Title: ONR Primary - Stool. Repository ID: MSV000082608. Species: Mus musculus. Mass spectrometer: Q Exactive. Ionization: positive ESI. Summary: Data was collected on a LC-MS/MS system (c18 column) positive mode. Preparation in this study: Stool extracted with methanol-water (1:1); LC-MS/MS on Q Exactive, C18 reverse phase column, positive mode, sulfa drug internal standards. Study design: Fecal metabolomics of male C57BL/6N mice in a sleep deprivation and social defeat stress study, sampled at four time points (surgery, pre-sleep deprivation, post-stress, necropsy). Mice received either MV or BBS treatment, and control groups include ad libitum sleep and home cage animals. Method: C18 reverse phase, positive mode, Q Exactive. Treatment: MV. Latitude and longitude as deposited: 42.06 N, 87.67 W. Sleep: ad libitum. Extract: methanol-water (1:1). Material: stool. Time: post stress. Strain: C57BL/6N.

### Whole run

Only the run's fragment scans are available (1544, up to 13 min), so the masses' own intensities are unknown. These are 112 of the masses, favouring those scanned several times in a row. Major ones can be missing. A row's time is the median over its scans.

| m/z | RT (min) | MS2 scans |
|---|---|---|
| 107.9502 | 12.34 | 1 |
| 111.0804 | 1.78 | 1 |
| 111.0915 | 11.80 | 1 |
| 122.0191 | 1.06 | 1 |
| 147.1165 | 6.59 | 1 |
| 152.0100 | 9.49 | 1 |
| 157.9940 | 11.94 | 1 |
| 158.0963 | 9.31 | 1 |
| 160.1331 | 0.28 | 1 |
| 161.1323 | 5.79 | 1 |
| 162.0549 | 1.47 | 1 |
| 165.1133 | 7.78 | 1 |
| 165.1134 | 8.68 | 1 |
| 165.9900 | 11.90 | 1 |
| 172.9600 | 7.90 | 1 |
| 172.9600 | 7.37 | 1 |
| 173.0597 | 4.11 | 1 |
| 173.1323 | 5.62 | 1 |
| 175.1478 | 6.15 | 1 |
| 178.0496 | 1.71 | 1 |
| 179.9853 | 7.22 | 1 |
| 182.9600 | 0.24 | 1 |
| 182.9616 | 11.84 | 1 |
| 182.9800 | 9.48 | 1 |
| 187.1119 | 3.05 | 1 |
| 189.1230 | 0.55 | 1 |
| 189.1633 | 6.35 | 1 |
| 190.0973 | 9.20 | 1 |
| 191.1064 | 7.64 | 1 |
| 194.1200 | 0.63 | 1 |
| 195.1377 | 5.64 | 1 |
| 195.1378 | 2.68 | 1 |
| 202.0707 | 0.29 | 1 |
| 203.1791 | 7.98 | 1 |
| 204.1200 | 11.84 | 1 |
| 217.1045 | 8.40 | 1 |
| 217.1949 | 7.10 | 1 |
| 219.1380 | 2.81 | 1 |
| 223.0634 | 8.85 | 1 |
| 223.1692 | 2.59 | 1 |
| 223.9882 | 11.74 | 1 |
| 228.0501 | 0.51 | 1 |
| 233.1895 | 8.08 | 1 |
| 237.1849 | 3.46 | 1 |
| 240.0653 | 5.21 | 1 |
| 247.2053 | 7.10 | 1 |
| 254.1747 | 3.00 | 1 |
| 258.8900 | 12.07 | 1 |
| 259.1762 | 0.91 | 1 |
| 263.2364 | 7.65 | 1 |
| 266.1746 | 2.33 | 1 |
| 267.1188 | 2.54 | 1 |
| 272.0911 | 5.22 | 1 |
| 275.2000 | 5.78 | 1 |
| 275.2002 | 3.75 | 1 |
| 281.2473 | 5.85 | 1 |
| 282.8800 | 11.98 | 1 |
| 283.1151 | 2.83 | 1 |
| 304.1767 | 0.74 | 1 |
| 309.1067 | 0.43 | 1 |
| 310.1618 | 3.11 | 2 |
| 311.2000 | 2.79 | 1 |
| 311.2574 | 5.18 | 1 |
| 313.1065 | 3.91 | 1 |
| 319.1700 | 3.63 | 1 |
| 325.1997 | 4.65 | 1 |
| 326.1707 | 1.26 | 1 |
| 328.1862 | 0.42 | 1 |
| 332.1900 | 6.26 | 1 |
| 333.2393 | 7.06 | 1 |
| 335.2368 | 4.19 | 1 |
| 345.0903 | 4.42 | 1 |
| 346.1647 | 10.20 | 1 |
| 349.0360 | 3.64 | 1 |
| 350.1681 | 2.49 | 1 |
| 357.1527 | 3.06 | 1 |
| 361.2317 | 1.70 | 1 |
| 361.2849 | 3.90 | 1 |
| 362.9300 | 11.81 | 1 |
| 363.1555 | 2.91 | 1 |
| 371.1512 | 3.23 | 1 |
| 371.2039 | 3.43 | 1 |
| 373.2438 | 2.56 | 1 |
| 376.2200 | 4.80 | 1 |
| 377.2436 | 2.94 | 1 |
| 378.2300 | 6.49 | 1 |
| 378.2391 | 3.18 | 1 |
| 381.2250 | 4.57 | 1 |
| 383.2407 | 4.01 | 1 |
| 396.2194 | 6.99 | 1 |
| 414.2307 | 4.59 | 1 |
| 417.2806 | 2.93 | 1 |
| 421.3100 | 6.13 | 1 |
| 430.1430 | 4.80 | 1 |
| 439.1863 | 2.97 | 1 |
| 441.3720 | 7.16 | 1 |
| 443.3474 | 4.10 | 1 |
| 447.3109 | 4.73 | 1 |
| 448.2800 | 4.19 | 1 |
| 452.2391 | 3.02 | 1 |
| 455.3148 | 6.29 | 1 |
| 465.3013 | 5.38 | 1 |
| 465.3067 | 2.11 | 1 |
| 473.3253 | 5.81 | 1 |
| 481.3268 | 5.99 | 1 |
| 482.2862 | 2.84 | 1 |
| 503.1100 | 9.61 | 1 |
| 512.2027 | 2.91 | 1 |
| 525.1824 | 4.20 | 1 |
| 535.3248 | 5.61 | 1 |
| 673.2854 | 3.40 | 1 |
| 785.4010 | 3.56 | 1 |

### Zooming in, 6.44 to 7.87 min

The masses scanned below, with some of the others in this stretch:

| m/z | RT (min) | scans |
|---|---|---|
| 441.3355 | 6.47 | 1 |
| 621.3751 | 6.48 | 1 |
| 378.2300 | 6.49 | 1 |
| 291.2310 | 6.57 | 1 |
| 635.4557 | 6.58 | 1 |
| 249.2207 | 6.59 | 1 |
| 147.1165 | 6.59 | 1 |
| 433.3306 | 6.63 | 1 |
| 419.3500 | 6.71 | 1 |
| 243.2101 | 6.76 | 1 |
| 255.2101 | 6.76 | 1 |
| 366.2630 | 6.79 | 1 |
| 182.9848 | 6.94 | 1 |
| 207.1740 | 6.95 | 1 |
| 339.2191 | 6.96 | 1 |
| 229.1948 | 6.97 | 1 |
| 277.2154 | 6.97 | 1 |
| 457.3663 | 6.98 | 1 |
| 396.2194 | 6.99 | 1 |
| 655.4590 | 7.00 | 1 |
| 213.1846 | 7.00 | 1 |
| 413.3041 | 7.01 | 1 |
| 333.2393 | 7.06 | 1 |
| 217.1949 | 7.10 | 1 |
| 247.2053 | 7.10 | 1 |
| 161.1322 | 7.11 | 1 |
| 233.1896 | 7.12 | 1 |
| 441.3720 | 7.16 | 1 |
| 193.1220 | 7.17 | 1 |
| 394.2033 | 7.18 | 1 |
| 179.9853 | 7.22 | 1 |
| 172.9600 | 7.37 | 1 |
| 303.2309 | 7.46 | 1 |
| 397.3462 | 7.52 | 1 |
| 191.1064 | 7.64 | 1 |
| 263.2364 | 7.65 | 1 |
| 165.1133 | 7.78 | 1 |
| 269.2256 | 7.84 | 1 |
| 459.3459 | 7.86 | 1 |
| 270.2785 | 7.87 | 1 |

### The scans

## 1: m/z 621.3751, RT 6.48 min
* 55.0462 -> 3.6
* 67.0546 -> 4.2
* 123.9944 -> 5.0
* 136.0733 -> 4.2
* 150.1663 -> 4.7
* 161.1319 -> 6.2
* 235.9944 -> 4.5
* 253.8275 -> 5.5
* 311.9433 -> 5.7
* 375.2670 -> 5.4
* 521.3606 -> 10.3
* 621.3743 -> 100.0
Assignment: Ion formula C36H54NaO7+; adduct and structure open. Another ion of the same compound would help confirm this.
Peak formulas, by exact mass: 67.0546 C5H7+; 161.1319 C12H17+; 621.3743 C36H54NaO7+ precursor

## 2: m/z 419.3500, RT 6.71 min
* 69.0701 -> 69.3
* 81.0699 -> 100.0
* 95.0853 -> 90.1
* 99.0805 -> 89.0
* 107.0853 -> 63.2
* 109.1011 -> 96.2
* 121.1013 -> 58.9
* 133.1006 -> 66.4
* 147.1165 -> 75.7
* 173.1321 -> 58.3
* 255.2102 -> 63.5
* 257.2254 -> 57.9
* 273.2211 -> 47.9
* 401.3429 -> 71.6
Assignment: Likely formula C27H46O3 ([M+H]+, ion C27H47O3+). Likely class: Steroids and steroid derivatives.
Candidates for C27H46O3 [M+H]+, with the chance of each: 20,22-dihydroxycholesterol, CC(C)CCC(O)C(C)(O)C1CCC2C3CC=C4CC(O)CCC4(C)C3CCC21C (0.08); cholest-5-ene-3beta,7alpha,26-triol, CC(CO)CCCC(C)C1CCC2C3C(O)C=C4CC(O)CCC4(C)C3CCC12C (0.04); something else (0.88)
Peak formulas, by exact mass: 69.0701 C5H9+; 81.0699 C6H9+; 95.0853 C7H11+; 99.0805 C6H11O+; 107.0853 C8H11+; 109.1011 C8H13+; 121.1013 C9H13+; 133.1006 C10H13+; 147.1165 C11H15+; 173.1321 C13H17+; 257.2254 C19H29+ (loss of C8H18O3); 273.2211 C19H29O+ (loss of C8H18O2); 401.3429 C27H45O2+ (loss of H2O)

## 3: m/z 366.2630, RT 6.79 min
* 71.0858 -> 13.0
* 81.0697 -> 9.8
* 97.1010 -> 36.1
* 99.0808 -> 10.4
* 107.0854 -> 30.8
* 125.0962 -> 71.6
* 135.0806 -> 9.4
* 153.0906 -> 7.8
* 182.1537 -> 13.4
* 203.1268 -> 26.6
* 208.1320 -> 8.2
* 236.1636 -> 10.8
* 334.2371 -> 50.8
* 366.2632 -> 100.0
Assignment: Ion formula C21H36NO4+; adduct and structure open.
Peak formulas, by exact mass: 71.0858 C5H11+; 81.0697 C6H9+; 97.1010 C7H13+; 99.0808 C6H11O+; 107.0854 C8H11+; 125.0962 C8H13O+; 135.0806 C9H11O+; 153.0906 C9H13O2+; 182.1537 C11H20NO+ (loss of C10H16O3); 203.1268 C10H19O4+ (loss of C11H17N); 236.1636 C14H22NO2+ (loss of C7H14O2); 334.2371 C20H32NO3+ (loss of CH4O); 366.2632 C21H36NO4+ precursor

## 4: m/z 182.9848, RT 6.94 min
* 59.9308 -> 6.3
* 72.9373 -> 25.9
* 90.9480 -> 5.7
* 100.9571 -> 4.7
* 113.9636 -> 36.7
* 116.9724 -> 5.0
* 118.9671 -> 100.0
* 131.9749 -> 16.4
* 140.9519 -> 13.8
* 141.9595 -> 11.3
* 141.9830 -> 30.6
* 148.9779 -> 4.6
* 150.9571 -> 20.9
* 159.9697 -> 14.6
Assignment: Likely inorganic or metal-containing ion.

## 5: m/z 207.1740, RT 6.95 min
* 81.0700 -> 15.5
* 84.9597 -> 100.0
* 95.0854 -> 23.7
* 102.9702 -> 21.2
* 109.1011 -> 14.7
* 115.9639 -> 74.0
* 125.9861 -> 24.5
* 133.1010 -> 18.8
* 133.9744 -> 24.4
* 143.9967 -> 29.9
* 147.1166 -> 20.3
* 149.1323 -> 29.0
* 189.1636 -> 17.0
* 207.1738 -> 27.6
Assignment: Ion formula C14H23O+; adduct and structure open. Some main peaks are unassigned, so the spectrum may be mixed.

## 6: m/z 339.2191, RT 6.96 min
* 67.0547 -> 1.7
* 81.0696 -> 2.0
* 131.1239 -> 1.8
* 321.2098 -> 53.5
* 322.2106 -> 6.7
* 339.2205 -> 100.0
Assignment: Precursor loses H2O to 321.2098. Tentative formulas, best first: C19H32ClN2O+, score 0.15. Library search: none.

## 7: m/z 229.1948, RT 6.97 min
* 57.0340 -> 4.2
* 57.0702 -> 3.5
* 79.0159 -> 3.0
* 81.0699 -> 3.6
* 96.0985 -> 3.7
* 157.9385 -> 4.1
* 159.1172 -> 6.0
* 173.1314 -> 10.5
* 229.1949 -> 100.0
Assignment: Ion formula probably C17H25+.

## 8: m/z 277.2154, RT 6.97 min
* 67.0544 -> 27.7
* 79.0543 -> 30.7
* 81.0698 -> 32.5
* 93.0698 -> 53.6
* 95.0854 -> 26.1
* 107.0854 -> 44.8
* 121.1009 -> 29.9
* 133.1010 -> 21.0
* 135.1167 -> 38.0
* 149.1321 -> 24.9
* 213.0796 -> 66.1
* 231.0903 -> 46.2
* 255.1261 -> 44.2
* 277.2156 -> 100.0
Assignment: Ion formula C18H29O2+; adduct and structure open.
Peak formulas, by exact mass: 67.0544 C5H7+; 79.0543 C6H7+ (loss of C12H22O2); 81.0698 C6H9+ (loss of C12H20O2); 93.0698 C7H9+ (loss of C11H20O2); 95.0854 C7H11+ (loss of C11H18O2); 107.0854 C8H11+ (loss of C10H18O2); 121.1009 C9H13+ (loss of C9H16O2); 133.1010 C10H13+ (loss of C8H16O2); 135.1167 C10H15+ (loss of C8H14O2); 149.1321 C11H17+ (loss of C7H12O2); 277.2156 C18H29O2+ precursor

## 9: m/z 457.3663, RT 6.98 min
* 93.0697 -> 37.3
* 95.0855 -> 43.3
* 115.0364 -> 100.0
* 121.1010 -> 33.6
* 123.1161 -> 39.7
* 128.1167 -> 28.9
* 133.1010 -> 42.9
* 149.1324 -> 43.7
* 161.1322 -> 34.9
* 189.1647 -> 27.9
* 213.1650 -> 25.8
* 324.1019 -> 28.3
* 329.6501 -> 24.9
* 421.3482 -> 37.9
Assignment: Likely formula C30H48O3 ([M+H]+, ion C30H49O3+). Likely class: Prenol lipids.
Candidates for C30H48O3 [M+H]+, with the chance of each: Beta-Boswellic acid, CC1CCC2(C)CCC3(C)C(=CCC4C5(C)CCC(O)C(C)(C(=O)O)C5CCC43C)C2C1C (0.17); Betulinic Acid, C=C(C)C1CCC2(C(=O)O)CCC3(C)C(CCC4C5(C)CCC(O)C(C)(C)C5CCC43C)C12 (0.12); Aegicerin, CC1(C)CCC23COC4(CCC5C6(C)CCC(O)C(C)(C)C6CCC5(C)C4(C)CC2=O)C3C1 (0.04); something else (0.67)
Peak formulas, by exact mass: 93.0697 C7H9+; 95.0855 C7H11+; 121.1010 C9H13+; 123.1161 C9H15+; 133.1010 C10H13+; 149.1324 C11H17+; 161.1322 C12H17+

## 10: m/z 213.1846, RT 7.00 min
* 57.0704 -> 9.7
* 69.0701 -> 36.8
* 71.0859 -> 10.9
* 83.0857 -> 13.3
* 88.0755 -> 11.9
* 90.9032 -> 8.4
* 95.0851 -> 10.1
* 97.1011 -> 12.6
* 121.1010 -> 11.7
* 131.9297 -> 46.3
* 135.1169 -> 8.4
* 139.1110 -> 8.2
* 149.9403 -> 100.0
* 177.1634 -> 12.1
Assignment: Ion formula C13H25O2+; adduct and structure open. This scan alone may not settle the call. Some main peaks are unassigned, so the spectrum may be mixed.

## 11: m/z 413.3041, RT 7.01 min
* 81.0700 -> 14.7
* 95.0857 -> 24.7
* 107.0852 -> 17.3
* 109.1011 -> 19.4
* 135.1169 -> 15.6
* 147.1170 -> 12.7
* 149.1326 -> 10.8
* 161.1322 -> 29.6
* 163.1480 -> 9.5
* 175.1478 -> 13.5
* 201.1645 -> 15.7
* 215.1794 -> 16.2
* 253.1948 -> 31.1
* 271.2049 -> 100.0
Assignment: Likely formula C27H40O3 ([M+H]+, ion C27H41O3+).
Candidates for C27H40O3 [M+H]+, with the chance of each: C=C1CCC2(OC1)OC1CC3C4CC=C5CCCC(O)C5(C)C4CCC3(C)C1C2C (0.10); C=C1CCC2(OC1)OC1CC3C4CCC5CC(=O)CCC5(C)C4CCC3(C)C1C2C (in silico) (0.05); something else (0.85)
Peak formulas, by exact mass: 81.0700 C6H9+; 95.0857 C7H11+; 107.0852 C8H11+; 109.1011 C8H13+; 135.1169 C10H15+; 147.1170 C11H15+; 149.1326 C11H17+; 161.1322 C12H17+; 163.1480 C12H19+; 175.1478 C13H19+; 201.1645 C15H21+; 215.1794 C16H23+ (loss of C11H18O3); 253.1948 C19H25+ (loss of C8H16O3); 271.2049 C19H27O+ (loss of C8H14O2)

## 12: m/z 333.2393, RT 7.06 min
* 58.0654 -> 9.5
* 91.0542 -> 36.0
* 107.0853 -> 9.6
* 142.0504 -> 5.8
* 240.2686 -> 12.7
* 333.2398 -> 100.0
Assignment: Ion formula C19H34NaO3+; adduct and structure open. Another ion of the same compound would help confirm this.
Peak formulas, by exact mass: 91.0542 C7H7+; 107.0853 C8H11+; 333.2398 C19H34NaO3+ precursor

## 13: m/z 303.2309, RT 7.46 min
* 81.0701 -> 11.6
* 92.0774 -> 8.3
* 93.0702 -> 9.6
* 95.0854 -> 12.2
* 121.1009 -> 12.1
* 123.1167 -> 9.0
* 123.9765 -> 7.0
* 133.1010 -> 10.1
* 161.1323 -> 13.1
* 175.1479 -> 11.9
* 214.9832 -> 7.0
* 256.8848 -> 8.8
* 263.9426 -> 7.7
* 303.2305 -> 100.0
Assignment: Ion formula C20H31O2+; adduct and structure open.
Peak formulas, by exact mass: 81.0701 C6H9+; 93.0702 C7H9+; 95.0854 C7H11+; 121.1009 C9H13+ (loss of C11H18O2); 123.1167 C9H15+ (loss of C11H16O2); 133.1010 C10H13+ (loss of C10H18O2); 161.1323 C12H17+ (loss of C8H14O2); 175.1479 C13H19+ (loss of C7H12O2); 303.2305 C20H31O2+ precursor

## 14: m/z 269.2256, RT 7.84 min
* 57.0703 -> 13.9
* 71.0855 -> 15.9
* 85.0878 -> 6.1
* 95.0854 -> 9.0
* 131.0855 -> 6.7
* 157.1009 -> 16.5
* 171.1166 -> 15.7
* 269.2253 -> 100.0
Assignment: Ion formula C20H29+; adduct and structure open.
Peak formulas, by exact mass: 57.0703 C4H9+; 71.0855 C5H11+ (loss of C15H18); 95.0854 C7H11+ (loss of C13H18); 131.0855 C10H11+ (loss of C10H18); 157.1009 C12H13+ (loss of C8H16); 171.1166 C13H15+ (loss of C7H14); 269.2253 C20H29+ precursor

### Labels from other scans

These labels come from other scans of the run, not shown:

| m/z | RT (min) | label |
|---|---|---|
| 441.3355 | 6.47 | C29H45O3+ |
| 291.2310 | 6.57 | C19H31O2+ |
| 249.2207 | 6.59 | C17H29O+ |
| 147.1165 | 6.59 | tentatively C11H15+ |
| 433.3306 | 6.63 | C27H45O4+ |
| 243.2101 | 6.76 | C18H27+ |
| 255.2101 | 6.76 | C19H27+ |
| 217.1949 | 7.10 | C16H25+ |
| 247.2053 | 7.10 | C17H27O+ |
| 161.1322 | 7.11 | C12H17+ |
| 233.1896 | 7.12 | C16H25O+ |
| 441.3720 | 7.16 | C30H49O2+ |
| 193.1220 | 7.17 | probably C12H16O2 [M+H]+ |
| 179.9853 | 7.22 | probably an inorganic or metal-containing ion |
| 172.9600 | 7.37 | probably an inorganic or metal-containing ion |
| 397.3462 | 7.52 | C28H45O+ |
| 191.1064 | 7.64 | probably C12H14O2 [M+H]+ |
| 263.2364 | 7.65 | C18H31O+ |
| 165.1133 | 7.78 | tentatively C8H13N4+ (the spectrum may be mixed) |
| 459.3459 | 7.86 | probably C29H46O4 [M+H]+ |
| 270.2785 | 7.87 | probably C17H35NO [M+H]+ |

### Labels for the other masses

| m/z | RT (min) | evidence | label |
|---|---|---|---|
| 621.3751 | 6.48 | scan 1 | probably C36H54NaO7+ |
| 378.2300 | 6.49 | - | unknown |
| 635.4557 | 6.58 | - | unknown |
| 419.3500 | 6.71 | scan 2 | probably C27H46O3 [M+H]+ |
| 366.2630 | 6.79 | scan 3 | C21H36NO4+ |
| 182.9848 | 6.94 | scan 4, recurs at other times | probably an inorganic or metal-containing ion (perhaps background, or a peak's tail) |
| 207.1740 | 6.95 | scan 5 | probably C14H23O+ (the spectrum may be mixed) |
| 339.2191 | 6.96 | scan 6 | unknown |
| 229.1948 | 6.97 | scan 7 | tentatively C17H25+ |
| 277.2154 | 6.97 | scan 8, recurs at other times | C18H29O2+ (perhaps background, or a peak's tail) |
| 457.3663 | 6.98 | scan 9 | probably C30H48O3 [M+H]+ |
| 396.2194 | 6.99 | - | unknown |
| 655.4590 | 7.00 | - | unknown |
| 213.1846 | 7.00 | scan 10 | probably C13H25O2+ (the spectrum may be mixed) |
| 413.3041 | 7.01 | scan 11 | probably C27H40O3 [M+H]+ |
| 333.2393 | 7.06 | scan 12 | probably C19H34NaO3+ |
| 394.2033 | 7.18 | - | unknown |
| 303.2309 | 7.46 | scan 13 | C20H31O2+ |
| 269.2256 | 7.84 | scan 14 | C20H29+ |